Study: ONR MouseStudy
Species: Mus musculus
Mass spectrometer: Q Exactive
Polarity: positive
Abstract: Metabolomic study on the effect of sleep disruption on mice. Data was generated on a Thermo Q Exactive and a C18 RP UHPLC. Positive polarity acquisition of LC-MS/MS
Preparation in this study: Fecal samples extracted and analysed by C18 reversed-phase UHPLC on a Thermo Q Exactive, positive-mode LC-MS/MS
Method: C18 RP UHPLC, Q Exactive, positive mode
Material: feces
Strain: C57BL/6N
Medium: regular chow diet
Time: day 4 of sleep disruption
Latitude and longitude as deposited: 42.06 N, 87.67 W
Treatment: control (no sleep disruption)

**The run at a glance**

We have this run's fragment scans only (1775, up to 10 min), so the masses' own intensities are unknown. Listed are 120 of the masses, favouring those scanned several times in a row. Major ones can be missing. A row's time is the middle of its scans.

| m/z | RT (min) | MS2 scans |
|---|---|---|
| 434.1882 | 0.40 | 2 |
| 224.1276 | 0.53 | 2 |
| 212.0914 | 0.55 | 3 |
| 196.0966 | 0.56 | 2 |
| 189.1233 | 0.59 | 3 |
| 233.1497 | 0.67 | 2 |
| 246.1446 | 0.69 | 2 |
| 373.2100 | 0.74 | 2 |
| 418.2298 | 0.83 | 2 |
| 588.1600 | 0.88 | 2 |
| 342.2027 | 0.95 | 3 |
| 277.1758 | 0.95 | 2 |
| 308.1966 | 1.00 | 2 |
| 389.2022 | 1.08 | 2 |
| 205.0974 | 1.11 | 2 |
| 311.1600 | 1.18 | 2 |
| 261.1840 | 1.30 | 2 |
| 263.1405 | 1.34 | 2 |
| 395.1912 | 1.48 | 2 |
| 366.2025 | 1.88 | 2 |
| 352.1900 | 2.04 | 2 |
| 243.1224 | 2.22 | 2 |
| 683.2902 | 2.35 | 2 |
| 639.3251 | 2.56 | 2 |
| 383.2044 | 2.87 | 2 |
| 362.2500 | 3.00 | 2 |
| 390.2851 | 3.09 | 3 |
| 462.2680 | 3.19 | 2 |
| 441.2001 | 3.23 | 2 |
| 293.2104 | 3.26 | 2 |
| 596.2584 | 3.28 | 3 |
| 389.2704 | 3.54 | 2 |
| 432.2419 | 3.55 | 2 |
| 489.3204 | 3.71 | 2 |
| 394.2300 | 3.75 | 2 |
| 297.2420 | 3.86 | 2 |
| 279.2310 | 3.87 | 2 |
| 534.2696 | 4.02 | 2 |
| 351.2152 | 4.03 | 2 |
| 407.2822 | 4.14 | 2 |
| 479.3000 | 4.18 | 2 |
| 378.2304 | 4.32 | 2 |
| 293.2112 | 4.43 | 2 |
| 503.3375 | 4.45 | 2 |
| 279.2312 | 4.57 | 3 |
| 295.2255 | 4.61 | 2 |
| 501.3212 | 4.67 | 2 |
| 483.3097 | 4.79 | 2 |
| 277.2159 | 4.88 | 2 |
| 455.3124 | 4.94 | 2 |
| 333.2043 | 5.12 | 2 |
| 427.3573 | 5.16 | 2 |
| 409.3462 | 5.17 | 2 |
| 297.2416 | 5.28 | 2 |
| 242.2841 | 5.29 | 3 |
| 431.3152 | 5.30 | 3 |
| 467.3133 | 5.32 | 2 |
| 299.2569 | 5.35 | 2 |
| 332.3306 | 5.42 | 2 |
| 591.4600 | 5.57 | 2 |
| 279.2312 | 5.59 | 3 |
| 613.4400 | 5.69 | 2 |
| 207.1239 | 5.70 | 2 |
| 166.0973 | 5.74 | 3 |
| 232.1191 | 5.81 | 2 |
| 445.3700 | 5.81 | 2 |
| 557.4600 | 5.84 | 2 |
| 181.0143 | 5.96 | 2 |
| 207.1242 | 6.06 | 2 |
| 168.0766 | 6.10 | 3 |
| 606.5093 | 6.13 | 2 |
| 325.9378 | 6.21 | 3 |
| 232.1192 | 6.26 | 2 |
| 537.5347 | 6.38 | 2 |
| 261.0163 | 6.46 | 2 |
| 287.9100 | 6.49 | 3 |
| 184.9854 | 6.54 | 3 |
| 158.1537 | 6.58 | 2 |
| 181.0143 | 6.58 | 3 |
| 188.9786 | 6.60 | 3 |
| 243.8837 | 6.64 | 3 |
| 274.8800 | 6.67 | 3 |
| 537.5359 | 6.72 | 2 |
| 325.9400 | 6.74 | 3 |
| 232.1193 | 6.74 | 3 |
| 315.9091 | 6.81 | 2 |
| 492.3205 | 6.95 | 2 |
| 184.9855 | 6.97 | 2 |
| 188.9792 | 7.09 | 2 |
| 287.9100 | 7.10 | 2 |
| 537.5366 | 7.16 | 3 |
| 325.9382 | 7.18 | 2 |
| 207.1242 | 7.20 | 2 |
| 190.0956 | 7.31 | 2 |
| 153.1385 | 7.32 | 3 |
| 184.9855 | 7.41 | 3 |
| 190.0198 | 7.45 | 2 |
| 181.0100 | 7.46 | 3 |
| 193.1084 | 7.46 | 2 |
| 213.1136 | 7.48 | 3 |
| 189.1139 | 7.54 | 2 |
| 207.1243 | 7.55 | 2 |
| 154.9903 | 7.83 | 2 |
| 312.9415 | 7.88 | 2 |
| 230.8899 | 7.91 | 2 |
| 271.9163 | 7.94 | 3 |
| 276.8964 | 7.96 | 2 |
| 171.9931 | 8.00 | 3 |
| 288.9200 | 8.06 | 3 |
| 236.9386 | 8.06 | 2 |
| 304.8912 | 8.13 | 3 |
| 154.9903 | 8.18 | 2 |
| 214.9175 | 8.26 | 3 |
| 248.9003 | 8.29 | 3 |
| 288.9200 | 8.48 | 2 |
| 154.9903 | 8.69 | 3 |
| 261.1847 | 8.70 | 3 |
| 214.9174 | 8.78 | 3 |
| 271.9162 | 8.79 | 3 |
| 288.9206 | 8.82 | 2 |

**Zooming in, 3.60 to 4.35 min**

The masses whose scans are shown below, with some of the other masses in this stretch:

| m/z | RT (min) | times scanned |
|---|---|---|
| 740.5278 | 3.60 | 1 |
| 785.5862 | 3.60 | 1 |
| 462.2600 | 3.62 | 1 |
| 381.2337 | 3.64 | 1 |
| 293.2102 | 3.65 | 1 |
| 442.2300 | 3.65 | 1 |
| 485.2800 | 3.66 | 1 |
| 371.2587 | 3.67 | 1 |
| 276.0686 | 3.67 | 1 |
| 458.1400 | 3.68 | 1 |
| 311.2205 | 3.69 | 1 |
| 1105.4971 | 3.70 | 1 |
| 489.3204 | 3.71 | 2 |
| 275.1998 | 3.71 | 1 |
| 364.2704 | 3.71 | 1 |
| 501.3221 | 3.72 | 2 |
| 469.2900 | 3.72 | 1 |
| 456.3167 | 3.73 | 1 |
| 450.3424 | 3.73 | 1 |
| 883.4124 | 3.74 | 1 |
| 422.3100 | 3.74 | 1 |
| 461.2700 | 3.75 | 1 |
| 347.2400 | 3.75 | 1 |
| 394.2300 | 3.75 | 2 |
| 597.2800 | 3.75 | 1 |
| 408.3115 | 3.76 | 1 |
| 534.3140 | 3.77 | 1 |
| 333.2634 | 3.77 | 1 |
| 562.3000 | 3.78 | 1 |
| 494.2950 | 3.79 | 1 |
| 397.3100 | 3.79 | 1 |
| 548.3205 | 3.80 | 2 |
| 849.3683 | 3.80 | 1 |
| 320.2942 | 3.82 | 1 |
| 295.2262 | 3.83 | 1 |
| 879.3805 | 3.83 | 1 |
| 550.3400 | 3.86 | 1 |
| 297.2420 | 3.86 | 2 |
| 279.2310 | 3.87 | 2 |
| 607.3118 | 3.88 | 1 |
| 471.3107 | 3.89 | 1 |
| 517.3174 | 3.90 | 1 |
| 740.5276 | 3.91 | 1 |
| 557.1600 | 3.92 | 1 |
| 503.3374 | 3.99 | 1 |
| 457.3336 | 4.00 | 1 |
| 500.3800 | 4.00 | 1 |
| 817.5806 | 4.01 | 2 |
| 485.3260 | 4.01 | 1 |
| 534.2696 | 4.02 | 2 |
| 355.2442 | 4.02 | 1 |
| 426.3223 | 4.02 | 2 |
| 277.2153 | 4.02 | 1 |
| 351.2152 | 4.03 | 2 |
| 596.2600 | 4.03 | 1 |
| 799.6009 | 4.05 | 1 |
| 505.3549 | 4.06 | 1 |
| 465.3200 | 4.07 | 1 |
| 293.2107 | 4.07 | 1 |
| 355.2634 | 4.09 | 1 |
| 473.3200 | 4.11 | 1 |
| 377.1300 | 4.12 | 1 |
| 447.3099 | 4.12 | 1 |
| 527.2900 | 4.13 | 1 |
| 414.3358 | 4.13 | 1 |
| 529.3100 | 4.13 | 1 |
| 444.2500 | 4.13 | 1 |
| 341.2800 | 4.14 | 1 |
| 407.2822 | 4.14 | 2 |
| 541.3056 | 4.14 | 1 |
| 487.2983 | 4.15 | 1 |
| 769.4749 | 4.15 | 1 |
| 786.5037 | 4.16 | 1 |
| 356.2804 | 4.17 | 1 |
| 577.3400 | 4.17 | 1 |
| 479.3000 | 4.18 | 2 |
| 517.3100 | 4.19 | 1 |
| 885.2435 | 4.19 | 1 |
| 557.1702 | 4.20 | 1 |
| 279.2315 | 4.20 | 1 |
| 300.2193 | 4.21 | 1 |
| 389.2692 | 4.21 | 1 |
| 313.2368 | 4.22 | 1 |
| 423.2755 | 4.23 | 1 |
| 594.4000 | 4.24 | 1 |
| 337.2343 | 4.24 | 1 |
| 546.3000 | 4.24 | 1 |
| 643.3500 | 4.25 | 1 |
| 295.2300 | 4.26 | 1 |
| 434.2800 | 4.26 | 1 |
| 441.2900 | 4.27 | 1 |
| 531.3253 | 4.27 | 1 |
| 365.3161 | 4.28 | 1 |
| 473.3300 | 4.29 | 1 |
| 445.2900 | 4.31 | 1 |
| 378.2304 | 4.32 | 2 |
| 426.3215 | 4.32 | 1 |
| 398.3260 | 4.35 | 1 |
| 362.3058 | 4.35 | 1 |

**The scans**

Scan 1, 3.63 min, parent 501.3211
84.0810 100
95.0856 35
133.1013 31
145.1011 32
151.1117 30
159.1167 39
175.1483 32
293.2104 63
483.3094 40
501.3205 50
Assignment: Precursor loses H2O to 483.3094. Fragments with one fitting formula: 159.1167 C12H15+, 145.1011 C11H13+, 133.1013 C10H13+, 95.0856 C7H11+, 84.0810 C5H10N+. Candidate ion formulas, none certain: C31H41N4O2+ 0.13.

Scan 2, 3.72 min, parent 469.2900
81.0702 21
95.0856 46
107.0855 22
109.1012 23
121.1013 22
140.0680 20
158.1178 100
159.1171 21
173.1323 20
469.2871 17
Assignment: Candidate ion formulas, none certain: C24H41N2O7+ 0.72. If right, neutral C24H40N2O7, [M+H]+. Assuming C24H41N2O7+: fragment formulas: 173.1323 C13H17+, 159.1171 C12H15+, 158.1178 C8H16NO2+, 109.1012 C8H13+, 107.0855 C8H11+, 95.0856 C7H11+, 81.0702 C6H9+.

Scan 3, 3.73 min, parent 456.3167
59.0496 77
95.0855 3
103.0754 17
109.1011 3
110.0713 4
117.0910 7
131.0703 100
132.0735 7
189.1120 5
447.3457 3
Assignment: C21H46NO9+; most likely C21H42O9 as [M+NH4]+. No structure assigned. A better scan would help confirm this.
Possible structures for C21H42O9 [M+NH4]+ (probability):
- 10% CC(O)COC(C)COC(C)COC(C)COC(C)COC(C)COC(C)C(=O)O (in silico)
- 90% none of these
Peaks:
- 59.0496 = C3H7O+
- 103.0754 = C5H11O2+
- 117.0910 = C6H13O2+
- 131.0703 = C6H11O3+
- 189.1120 = C9H17O4+

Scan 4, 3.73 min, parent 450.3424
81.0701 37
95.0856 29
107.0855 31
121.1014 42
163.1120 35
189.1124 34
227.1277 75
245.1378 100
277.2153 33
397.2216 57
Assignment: Fragments with one fitting formula: 107.0855 C8H11+, 95.0856 C7H11+, 81.0701 C6H9+.

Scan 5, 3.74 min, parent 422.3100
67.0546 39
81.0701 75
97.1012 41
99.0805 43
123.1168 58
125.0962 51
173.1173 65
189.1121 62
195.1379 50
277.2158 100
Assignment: Probably MG 18:1;O3, C21H40O7, as [M+NH4]+.
Peaks:
- 67.0546 = C5H7+
- 81.0701 = C6H9+
- 97.1012 = C7H13+
- 99.0805 = C6H11O+
- 123.1168 = C9H15+
- 125.0962 = C8H13O+
- 173.1173 = C9H17O3+
- 189.1121 = C9H17O4+
- 195.1379 = C12H19O2+
- 277.2158 = C18H29O2+

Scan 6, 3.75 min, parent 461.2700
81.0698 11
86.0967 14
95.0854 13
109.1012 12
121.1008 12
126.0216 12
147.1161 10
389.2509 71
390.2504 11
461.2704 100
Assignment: Elutes with scan 3, and together they fit one molecule, C21H42O9, as [M+NH4]+ there and [M+Na]+ here. Without that clue: Fragments with one fitting formula: 109.1012 C8H13+, 95.0854 C7H11+, 86.0967 C5H12N+, 81.0698 C6H9+.

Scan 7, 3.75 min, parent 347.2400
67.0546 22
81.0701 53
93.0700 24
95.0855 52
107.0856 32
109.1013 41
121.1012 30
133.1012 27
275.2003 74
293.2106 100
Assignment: C18H35O6+; most likely C18H34O6 as [M+H]+. No structure assigned. Likely class: Fatty Acyls.
Peaks:
- 67.0546 = C5H7+
- 81.0701 = C6H9+
- 93.0700 = C7H9+
- 95.0855 = C7H11+
- 107.0856 = C8H11+
- 109.1013 = C8H13+
- 133.1012 = C10H13+
- 275.2003 = C18H27O2+
- 293.2106 = C18H29O3+ (loss of 3 H2O)

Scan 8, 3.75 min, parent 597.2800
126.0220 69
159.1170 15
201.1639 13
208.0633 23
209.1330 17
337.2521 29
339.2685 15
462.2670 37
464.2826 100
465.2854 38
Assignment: Fragments with one fitting formula: 159.1170 C12H15+.

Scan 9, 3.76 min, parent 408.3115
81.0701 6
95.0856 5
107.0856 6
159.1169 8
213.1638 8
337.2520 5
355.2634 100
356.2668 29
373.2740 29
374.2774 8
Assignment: Tentatively 7alpha-hydroxy-3-oxo-5beta-cholan-24-oate, CC(CCC(=O)O)C1CCC2C3C(O)CC4CC(=O)CCC4(C)C3CCC12C or a related isomer (C24H38O4, [M+NH4]+).
Peaks:
- 81.0701 = C6H9+
- 95.0856 = C7H11+
- 107.0856 = C8H11+
- 159.1169 = C12H15+
- 213.1638 = C16H21+
- 337.2520 = C24H33O+
- 355.2634 = C24H35O2+ (loss of 2 H2O + NH3)
- 373.2740 = C24H37O3+ (loss of H2O + NH3)

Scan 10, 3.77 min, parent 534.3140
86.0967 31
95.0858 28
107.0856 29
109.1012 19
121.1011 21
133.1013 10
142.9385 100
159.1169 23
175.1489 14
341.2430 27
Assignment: Fragments with one fitting formula: 159.1169 C12H15+, 133.1013 C10H13+, 109.1012 C8H13+, 107.0856 C8H11+, 95.0858 C7H11+, 86.0967 C5H12N+.

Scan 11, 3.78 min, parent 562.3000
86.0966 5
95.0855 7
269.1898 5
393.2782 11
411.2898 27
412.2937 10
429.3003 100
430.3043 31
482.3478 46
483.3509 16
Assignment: Tentative composition C27H48NO9S+.
Peaks:
- 95.0855 = C7H11+
- 269.1898 = C19H25O+
- 411.2898 = C24H43O3S+ (loss of C3H5NO6)
- 429.3003 = C24H45O4S+ (loss of C3H3NO5)
- 482.3478 = C27H48NO6+ (loss of SO3)

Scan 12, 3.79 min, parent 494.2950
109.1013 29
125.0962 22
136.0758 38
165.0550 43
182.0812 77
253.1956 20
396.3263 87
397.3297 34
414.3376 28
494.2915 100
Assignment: Precursor loses SO3 to 414.3376. Fragments with one fitting formula: 109.1013 C8H13+. Candidate ion formulas, none certain: C27H44NO5S+ 0.25.

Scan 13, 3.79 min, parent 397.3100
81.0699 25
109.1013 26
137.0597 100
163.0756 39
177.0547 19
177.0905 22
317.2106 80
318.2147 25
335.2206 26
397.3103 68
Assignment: C27H41O2+; most likely C27H40O2 as [M+H]+. No structure assigned.
Possible structures for C27H40O2 [M+H]+ (probability):
- 25% delta-Tocotrienol, CC(C)=CCCC(C)=CCCC(C)=CCCC1(C)CCc2cc(O)cc(C)c2O1
- 3% CC(C)=CCCC(C)=CCCC(C)=CCCC1(C)CCc2cc(C)cc(O)c2O1
- 72% none of these
Peaks:
- 81.0699 = C6H9+
- 109.1013 = C8H13+
- 137.0597 = C8H9O2+
- 163.0756 = C10H11O2+
- 177.0905 = C11H13O2+
- 397.3103 = C27H41O2+ (precursor)

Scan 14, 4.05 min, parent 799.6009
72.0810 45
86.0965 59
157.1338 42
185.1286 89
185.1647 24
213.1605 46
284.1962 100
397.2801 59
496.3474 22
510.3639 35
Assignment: Fragments with one fitting formula: 86.0965 C5H12N+, 72.0810 C4H10N+.

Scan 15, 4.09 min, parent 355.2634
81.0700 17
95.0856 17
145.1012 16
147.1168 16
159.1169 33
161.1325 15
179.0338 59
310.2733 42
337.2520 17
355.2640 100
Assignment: Composition C24H35O2+; not identified further.
Peaks:
- 81.0700 = C6H9+
- 95.0856 = C7H11+
- 145.1012 = C11H13+
- 147.1168 = C11H15+
- 159.1169 = C12H15+ (loss of C12H20O2)
- 161.1325 = C12H17+ (loss of C12H18O2)
- 337.2520 = C24H33O+ (loss of H2O)
- 355.2640 = C24H35O2+ (precursor)

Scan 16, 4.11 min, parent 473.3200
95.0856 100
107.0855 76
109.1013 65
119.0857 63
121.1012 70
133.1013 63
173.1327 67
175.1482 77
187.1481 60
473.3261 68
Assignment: Fragments with one fitting formula: 173.1327 C13H17+, 133.1013 C10H13+, 119.0857 C9H11+, 109.1013 C8H13+, 107.0855 C8H11+, 95.0856 C7H11+. Candidate ion formulas, none certain: C24H45N2O7+ 0.36.

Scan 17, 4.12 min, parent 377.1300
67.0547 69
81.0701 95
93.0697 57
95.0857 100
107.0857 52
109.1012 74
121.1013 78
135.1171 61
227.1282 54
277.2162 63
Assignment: Fragments with one fitting formula: 135.1171 C10H15+, 109.1012 C8H13+, 107.0857 C8H11+, 95.0857 C7H11+, 93.0697 C7H9+, 81.0701 C6H9+, 67.0547 C5H7+. Candidate ion formulas, none certain: C19H19F2N2O4+ 0.30; C13H21N4O9+ 0.10.

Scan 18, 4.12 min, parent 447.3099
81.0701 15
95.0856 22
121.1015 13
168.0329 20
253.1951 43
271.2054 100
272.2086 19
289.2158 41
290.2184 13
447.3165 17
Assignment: C27H43O5+; most likely C27H42O5 as [M+H]+. No structure assigned. Likely class: Steroids and steroid derivatives.
Peaks:
- 81.0701 = C6H9+
- 95.0856 = C7H11+
- 253.1951 = C19H25+ (loss of C8H18O5)
- 271.2054 = C19H27O+ (loss of C8H16O4)
- 289.2158 = C19H29O2+ (loss of C8H14O3)

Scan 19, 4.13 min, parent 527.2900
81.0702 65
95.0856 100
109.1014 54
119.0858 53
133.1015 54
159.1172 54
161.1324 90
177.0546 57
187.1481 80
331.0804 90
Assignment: Fragments with one fitting formula: 161.1324 C12H17+, 159.1172 C12H15+, 133.1015 C10H13+, 119.0858 C9H11+, 109.1014 C8H13+, 95.0856 C7H11+, 81.0702 C6H9+.

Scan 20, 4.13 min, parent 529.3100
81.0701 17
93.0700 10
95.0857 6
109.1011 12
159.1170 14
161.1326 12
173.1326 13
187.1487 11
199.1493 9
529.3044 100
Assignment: Fragments with one fitting formula: 173.1326 C13H17+, 161.1326 C12H17+, 159.1170 C12H15+, 109.1011 C8H13+, 95.0857 C7H11+, 93.0700 C7H9+, 81.0701 C6H9+. Candidate ion formulas, none certain: C30H45N2O4S+ 0.15.

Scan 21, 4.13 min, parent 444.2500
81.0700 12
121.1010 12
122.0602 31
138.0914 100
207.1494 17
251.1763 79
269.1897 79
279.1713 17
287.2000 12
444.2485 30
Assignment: Fragments with one fitting formula: 81.0700 C6H9+. Candidate ion formulas, none certain: C22H39NO6P+ 0.35; C24H34N3O5+ 0.18.

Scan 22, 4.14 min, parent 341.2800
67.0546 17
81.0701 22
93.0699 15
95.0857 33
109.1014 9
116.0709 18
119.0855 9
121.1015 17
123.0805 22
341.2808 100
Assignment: Candidate ion formulas, none certain: C19H37N2O3+ 0.62. If right, neutral C19H36N2O3, [M+H]+. Assuming C19H37N2O3+: fragments: 123.0805 C8H11O+, 119.0855 C9H11+, 116.0709 C5H10NO2+, 109.1014 C8H13+, 95.0857 C7H11+, 93.0699 C7H9+, 81.0701 C6H9+, 67.0546 C5H7+.

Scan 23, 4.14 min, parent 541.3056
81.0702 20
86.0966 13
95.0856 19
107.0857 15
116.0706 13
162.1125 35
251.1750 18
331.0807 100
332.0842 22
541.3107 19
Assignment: Tentative composition C29H41N4O6+. A better scan would help confirm this.
Peaks:
- 81.0702 = C6H9+
- 86.0966 = C5H12N+
- 95.0856 = C7H11+
- 107.0857 = C8H11+
- 116.0706 = C5H10NO2+
- 162.1125 = C7H16NO3+
- 251.1750 = C14H23N2O2+

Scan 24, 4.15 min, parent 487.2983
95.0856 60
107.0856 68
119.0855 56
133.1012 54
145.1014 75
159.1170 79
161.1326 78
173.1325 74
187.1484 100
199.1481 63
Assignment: Fragments with one fitting formula: 173.1325 C13H17+, 161.1326 C12H17+, 159.1170 C12H15+, 145.1014 C11H13+, 133.1012 C10H13+, 119.0855 C9H11+, 107.0856 C8H11+, 95.0856 C7H11+. Candidate ion formulas, none certain: C28H43N2O3S+ 0.15; C36H39O+ 0.11.

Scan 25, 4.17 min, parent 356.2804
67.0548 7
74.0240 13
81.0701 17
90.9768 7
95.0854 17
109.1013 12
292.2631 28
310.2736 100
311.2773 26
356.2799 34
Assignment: C20H38NO4+; most likely C20H37NO4 as [M+H]+. No structure assigned. A better scan would help confirm this.
Possible structures for C20H37NO4 [M+H]+ (probability):
- 5% 18-(carboxymethylamino)octadec-9-enoic acid, O=C(O)CCCCCCCC=CCCCCCCCCNCC(=O)O
- 5% NC(CCCCCCCCC=CCCCCCCCC(=O)O)C(=O)O (in silico)
- 90% none of these
Peaks:
- 67.0548 = C5H7+
- 74.0240 = C2H4NO2+
- 81.0701 = C6H9+
- 95.0854 = C7H11+
- 109.1013 = C8H13+
- 292.2631 = C19H34NO+ (loss of CH2O2 + H2O)
- 310.2736 = C19H36NO2+ (loss of CH2O2)
- 356.2799 = C20H38NO4+ (precursor)

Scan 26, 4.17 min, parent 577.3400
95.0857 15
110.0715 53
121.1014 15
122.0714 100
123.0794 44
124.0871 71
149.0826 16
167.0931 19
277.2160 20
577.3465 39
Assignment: Fragments with one fitting formula: 95.0857 C7H11+.

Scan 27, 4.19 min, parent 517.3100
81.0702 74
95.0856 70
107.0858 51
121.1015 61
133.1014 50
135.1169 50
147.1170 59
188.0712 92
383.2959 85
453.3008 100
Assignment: Fragments with one fitting formula: 147.1170 C11H15+, 135.1169 C10H15+, 133.1014 C10H13+, 107.0858 C8H11+, 95.0856 C7H11+, 81.0702 C6H9+. Candidate ion formulas, none certain: C29H45N2O4S+ 0.13.

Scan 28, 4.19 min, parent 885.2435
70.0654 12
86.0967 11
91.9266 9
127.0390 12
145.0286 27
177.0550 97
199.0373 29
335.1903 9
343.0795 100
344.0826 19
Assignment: Fragments with one fitting formula: 86.0967 C5H12N+, 70.0654 C4H8N+.

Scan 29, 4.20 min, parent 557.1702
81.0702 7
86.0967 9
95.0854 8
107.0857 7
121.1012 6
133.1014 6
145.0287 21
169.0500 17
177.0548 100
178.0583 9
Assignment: Fragments with one fitting formula: 133.1014 C10H13+, 107.0857 C8H11+, 95.0854 C7H11+, 86.0967 C5H12N+, 81.0702 C6H9+.

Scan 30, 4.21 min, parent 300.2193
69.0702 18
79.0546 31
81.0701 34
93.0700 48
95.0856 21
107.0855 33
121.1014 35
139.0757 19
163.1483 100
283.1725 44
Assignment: C16H30NO4+; most likely C16H26O4 as [M+NH4]+. No structure assigned. A better scan would help confirm this.
Peaks:
- 69.0702 = C5H9+
- 79.0546 = C6H7+
- 81.0701 = C6H9+
- 93.0700 = C7H9+
- 95.0856 = C7H11+
- 107.0855 = C8H11+ (loss of C8H19NO4)
- 139.0757 = C8H11O2+ (loss of C8H19NO2)
- 163.1483 = C12H19+ (loss of C4H11NO4)

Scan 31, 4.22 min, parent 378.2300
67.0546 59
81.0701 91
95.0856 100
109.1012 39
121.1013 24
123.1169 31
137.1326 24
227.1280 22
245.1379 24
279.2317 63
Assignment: C18H36NO5S+; most likely C18H32O5S as [M+NH4]+. No structure assigned.
Peaks:
- 67.0546 = C5H7+
- 81.0701 = C6H9+
- 95.0856 = C7H11+
- 109.1012 = C8H13+
- 123.1169 = C9H15+
- 137.1326 = C10H17+
- 227.1280 = C12H19O4+
- 279.2317 = C18H31O2+

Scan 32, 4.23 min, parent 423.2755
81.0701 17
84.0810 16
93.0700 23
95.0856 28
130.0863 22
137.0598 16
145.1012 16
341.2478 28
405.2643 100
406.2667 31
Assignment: Precursor loses H2O to 405.2643. Fragments with one fitting formula: 145.1012 C11H13+, 95.0856 C7H11+, 93.0700 C7H9+, 84.0810 C5H10N+, 81.0701 C6H9+.

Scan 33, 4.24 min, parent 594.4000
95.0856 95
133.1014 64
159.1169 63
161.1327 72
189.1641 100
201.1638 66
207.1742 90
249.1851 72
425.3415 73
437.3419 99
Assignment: Composition C33H56NO8+; not identified further. A better scan would help confirm this.
Peaks:
- 95.0856 = C7H11+
- 133.1014 = C10H13+
- 159.1169 = C12H15+
- 161.1327 = C12H17+
- 189.1641 = C14H21+
- 201.1638 = C15H21+
- 207.1742 = C14H23O+
- 249.1851 = C16H25O2+
- 425.3415 = C29H45O2+ (loss of C4H11NO6)
- 437.3419 = C30H45O2+

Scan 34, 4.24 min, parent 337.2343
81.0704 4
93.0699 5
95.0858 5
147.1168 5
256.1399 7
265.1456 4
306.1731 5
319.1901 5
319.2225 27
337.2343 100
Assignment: C18H34NaO4+; most likely C18H34O4 as [M+Na]+. No structure assigned. A better scan would help confirm this.
Peaks:
- 81.0704 = C6H9+
- 93.0699 = C7H9+
- 95.0858 = C7H11+
- 147.1168 = C11H15+
- 319.2225 = C18H32NaO3+ (loss of H2O)
- 337.2343 = C18H34NaO4+ (precursor)

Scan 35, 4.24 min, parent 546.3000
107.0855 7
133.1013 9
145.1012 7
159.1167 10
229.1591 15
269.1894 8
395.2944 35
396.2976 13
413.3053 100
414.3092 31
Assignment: Fragments with one fitting formula: 159.1167 C12H15+, 145.1012 C11H13+, 133.1013 C10H13+, 107.0855 C8H11+.

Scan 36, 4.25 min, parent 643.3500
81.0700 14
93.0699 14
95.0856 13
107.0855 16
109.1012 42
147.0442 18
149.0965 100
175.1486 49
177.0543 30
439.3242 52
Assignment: Fragments with one fitting formula: 109.1012 C8H13+, 107.0855 C8H11+, 95.0856 C7H11+, 93.0699 C7H9+, 81.0700 C6H9+.

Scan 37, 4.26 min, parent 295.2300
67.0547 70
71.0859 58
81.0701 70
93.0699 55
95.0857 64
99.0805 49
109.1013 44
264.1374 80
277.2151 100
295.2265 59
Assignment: Fragments with one fitting formula: 95.0857 C7H11+, 93.0699 C7H9+, 81.0701 C6H9+, 71.0859 C5H11+, 67.0547 C5H7+.

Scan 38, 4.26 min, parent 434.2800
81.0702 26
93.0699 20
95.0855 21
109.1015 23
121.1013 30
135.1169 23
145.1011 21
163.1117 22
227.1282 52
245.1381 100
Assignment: Fragments with one fitting formula: 145.1011 C11H13+, 135.1169 C10H15+, 109.1015 C8H13+, 95.0855 C7H11+, 93.0699 C7H9+, 81.0702 C6H9+.

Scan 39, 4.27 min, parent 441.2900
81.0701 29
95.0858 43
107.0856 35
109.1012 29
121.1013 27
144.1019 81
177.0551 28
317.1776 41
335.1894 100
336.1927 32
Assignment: Fragments with one fitting formula: 109.1012 C8H13+, 107.0856 C8H11+, 95.0858 C7H11+, 81.0701 C6H9+.

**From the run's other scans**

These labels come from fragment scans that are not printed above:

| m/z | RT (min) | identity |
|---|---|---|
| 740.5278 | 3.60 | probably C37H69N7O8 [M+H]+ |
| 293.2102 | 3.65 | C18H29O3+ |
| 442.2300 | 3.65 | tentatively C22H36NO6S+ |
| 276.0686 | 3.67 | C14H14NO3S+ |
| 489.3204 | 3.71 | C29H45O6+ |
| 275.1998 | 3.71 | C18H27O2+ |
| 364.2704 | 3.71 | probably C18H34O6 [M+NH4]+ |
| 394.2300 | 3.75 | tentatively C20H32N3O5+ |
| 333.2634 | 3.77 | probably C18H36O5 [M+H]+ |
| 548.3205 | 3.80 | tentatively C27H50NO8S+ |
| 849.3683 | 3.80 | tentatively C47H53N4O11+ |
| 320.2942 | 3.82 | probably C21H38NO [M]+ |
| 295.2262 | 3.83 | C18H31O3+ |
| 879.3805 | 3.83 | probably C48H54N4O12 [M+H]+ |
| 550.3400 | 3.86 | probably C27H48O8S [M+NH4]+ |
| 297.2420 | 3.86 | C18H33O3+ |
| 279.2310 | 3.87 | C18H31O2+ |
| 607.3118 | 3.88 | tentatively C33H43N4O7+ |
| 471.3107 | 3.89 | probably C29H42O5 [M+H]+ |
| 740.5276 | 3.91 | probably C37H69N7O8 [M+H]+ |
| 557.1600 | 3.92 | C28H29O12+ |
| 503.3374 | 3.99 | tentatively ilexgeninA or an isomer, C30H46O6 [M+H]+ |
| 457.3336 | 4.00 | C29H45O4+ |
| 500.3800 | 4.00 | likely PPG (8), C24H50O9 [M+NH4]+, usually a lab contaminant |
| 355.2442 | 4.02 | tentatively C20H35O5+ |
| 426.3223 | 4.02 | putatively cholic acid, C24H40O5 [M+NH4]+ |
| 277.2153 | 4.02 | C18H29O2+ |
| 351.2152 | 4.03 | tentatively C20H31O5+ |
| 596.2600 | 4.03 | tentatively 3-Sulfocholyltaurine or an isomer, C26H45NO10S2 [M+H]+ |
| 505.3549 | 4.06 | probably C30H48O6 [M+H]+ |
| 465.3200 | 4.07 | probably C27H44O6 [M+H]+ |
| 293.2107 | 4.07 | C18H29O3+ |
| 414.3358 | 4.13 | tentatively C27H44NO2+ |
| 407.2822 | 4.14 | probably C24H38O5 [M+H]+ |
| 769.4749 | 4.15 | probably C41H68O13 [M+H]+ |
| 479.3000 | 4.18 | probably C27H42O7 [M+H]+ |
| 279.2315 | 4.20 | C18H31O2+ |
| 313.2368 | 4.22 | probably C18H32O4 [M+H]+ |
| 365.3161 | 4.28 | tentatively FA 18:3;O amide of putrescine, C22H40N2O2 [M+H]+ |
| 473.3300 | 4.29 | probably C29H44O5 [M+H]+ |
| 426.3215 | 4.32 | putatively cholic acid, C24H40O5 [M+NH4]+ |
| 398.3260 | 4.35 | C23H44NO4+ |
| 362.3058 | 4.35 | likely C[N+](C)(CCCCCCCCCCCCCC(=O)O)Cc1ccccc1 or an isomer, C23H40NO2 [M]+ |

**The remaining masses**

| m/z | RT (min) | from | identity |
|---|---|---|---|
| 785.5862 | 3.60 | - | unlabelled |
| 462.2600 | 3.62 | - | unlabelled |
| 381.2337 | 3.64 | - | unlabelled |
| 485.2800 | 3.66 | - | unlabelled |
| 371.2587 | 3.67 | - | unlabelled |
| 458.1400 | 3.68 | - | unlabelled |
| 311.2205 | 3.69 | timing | probably [M+H-2H2O]+ of the molecule that gives 347.2400 (C18H34O6) |
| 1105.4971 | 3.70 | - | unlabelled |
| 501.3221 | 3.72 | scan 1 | unlabelled |
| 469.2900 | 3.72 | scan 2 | unlabelled |
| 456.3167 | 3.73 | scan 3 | probably C21H42O9 [M+NH4]+ |
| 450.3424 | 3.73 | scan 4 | unlabelled |
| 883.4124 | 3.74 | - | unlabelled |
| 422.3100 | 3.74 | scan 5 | likely MG 18:1;O3, C21H40O7 [M+NH4]+ |
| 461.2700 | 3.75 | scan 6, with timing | probably [M+Na]+ of the molecule that gives 456.3167 (C21H42O9) |
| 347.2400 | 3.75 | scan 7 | probably C18H34O6 [M+H]+ |
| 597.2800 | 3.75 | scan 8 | unlabelled |
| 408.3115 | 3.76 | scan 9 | tentatively 7alpha-hydroxy-3-oxo-5beta-cholan-24-oate or an isomer, C24H38O4 [M+NH4]+ |
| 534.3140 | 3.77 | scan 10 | unlabelled |
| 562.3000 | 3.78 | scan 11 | tentatively C27H48NO9S+ |
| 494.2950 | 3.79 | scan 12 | unlabelled |
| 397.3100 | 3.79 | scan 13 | probably C27H40O2 [M+H]+ |
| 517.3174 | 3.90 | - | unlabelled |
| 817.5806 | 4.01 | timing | probably [2M+H]+ of the molecule that gives 426.3223 (putatively cholic acid) |
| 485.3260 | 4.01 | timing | probably [M+H-H2O]+ of the molecule that gives 503.3374 (tentatively ilexgeninA or an isomer) |
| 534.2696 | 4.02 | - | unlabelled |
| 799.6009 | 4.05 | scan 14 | unlabelled |
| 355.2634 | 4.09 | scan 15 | C24H35O2+ |
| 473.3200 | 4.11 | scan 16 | unlabelled |
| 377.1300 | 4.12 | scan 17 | unlabelled |
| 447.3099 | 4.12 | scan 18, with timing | probably [M+H-H2O]+ of the molecule that gives 465.3200 (C27H44O6) |
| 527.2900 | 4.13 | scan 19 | unlabelled |
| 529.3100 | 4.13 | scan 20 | unlabelled |
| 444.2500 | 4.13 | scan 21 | unlabelled |
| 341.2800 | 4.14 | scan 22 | unlabelled |
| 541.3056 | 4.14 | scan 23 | tentatively C29H41N4O6+ |
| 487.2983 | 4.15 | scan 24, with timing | probably [M+Na]+ of the molecule that gives 465.3200 (C27H44O6) |
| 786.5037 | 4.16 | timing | probably [M+NH4]+ of the molecule that gives 769.4749 (C41H68O13) |
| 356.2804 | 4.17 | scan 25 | probably C20H37NO4 [M+H]+ |
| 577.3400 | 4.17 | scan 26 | unlabelled |
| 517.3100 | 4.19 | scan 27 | unlabelled |
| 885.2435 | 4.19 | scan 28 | unlabelled |
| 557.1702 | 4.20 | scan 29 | unlabelled |
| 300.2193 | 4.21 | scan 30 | probably C16H26O4 [M+NH4]+ |
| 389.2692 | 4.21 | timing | probably [M+H-H2O]+ of the molecule that gives 407.2822 (C24H38O5) |
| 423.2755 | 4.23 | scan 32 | unlabelled |
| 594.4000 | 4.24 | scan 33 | probably C33H56NO8+ |
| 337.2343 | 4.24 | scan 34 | probably C18H34O4 [M+Na]+ |
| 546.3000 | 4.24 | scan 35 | unlabelled |
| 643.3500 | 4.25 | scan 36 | unlabelled |
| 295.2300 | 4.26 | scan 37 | unlabelled |
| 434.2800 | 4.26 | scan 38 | unlabelled |
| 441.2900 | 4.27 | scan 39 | unlabelled |
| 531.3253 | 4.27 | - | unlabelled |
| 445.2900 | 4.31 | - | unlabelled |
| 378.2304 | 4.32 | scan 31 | probably C18H32O5S [M+NH4]+ |

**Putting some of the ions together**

- At 3.73 min, 2 masses probably come from one molecule, C21H42O9: 456.3167 [M+NH4]+ and 461.2700 [M+Na]+.
- At 3.75 min, 2 masses probably come from one molecule, C18H34O6: 347.2400 [M+H]+ and 311.2205 [M+H-2H2O]+.
- At 3.99 min, 2 masses probably come from one molecule, tentatively ilexgeninA or an isomer (C30H46O6): 503.3374 [M+H]+ and 485.3260 [M+H-H2O]+.
- At 4.02 min, 2 masses probably come from one molecule, putatively cholic acid (C24H40O5): 426.3223 [M+NH4]+ and 817.5806 [2M+H]+.
- At 4.07 min, 3 masses probably come from one molecule, C27H44O6: 465.3200 [M+H]+, 487.2983 [M+Na]+ and 447.3099 [M+H-H2O]+.
- At 4.14 min, 2 masses probably come from one molecule, C24H38O5: 407.2822 [M+H]+ and 389.2692 [M+H-H2O]+.
- At 4.15 min, 2 masses probably come from one molecule, C41H68O13: 769.4749 [M+H]+ and 786.5037 [M+NH4]+.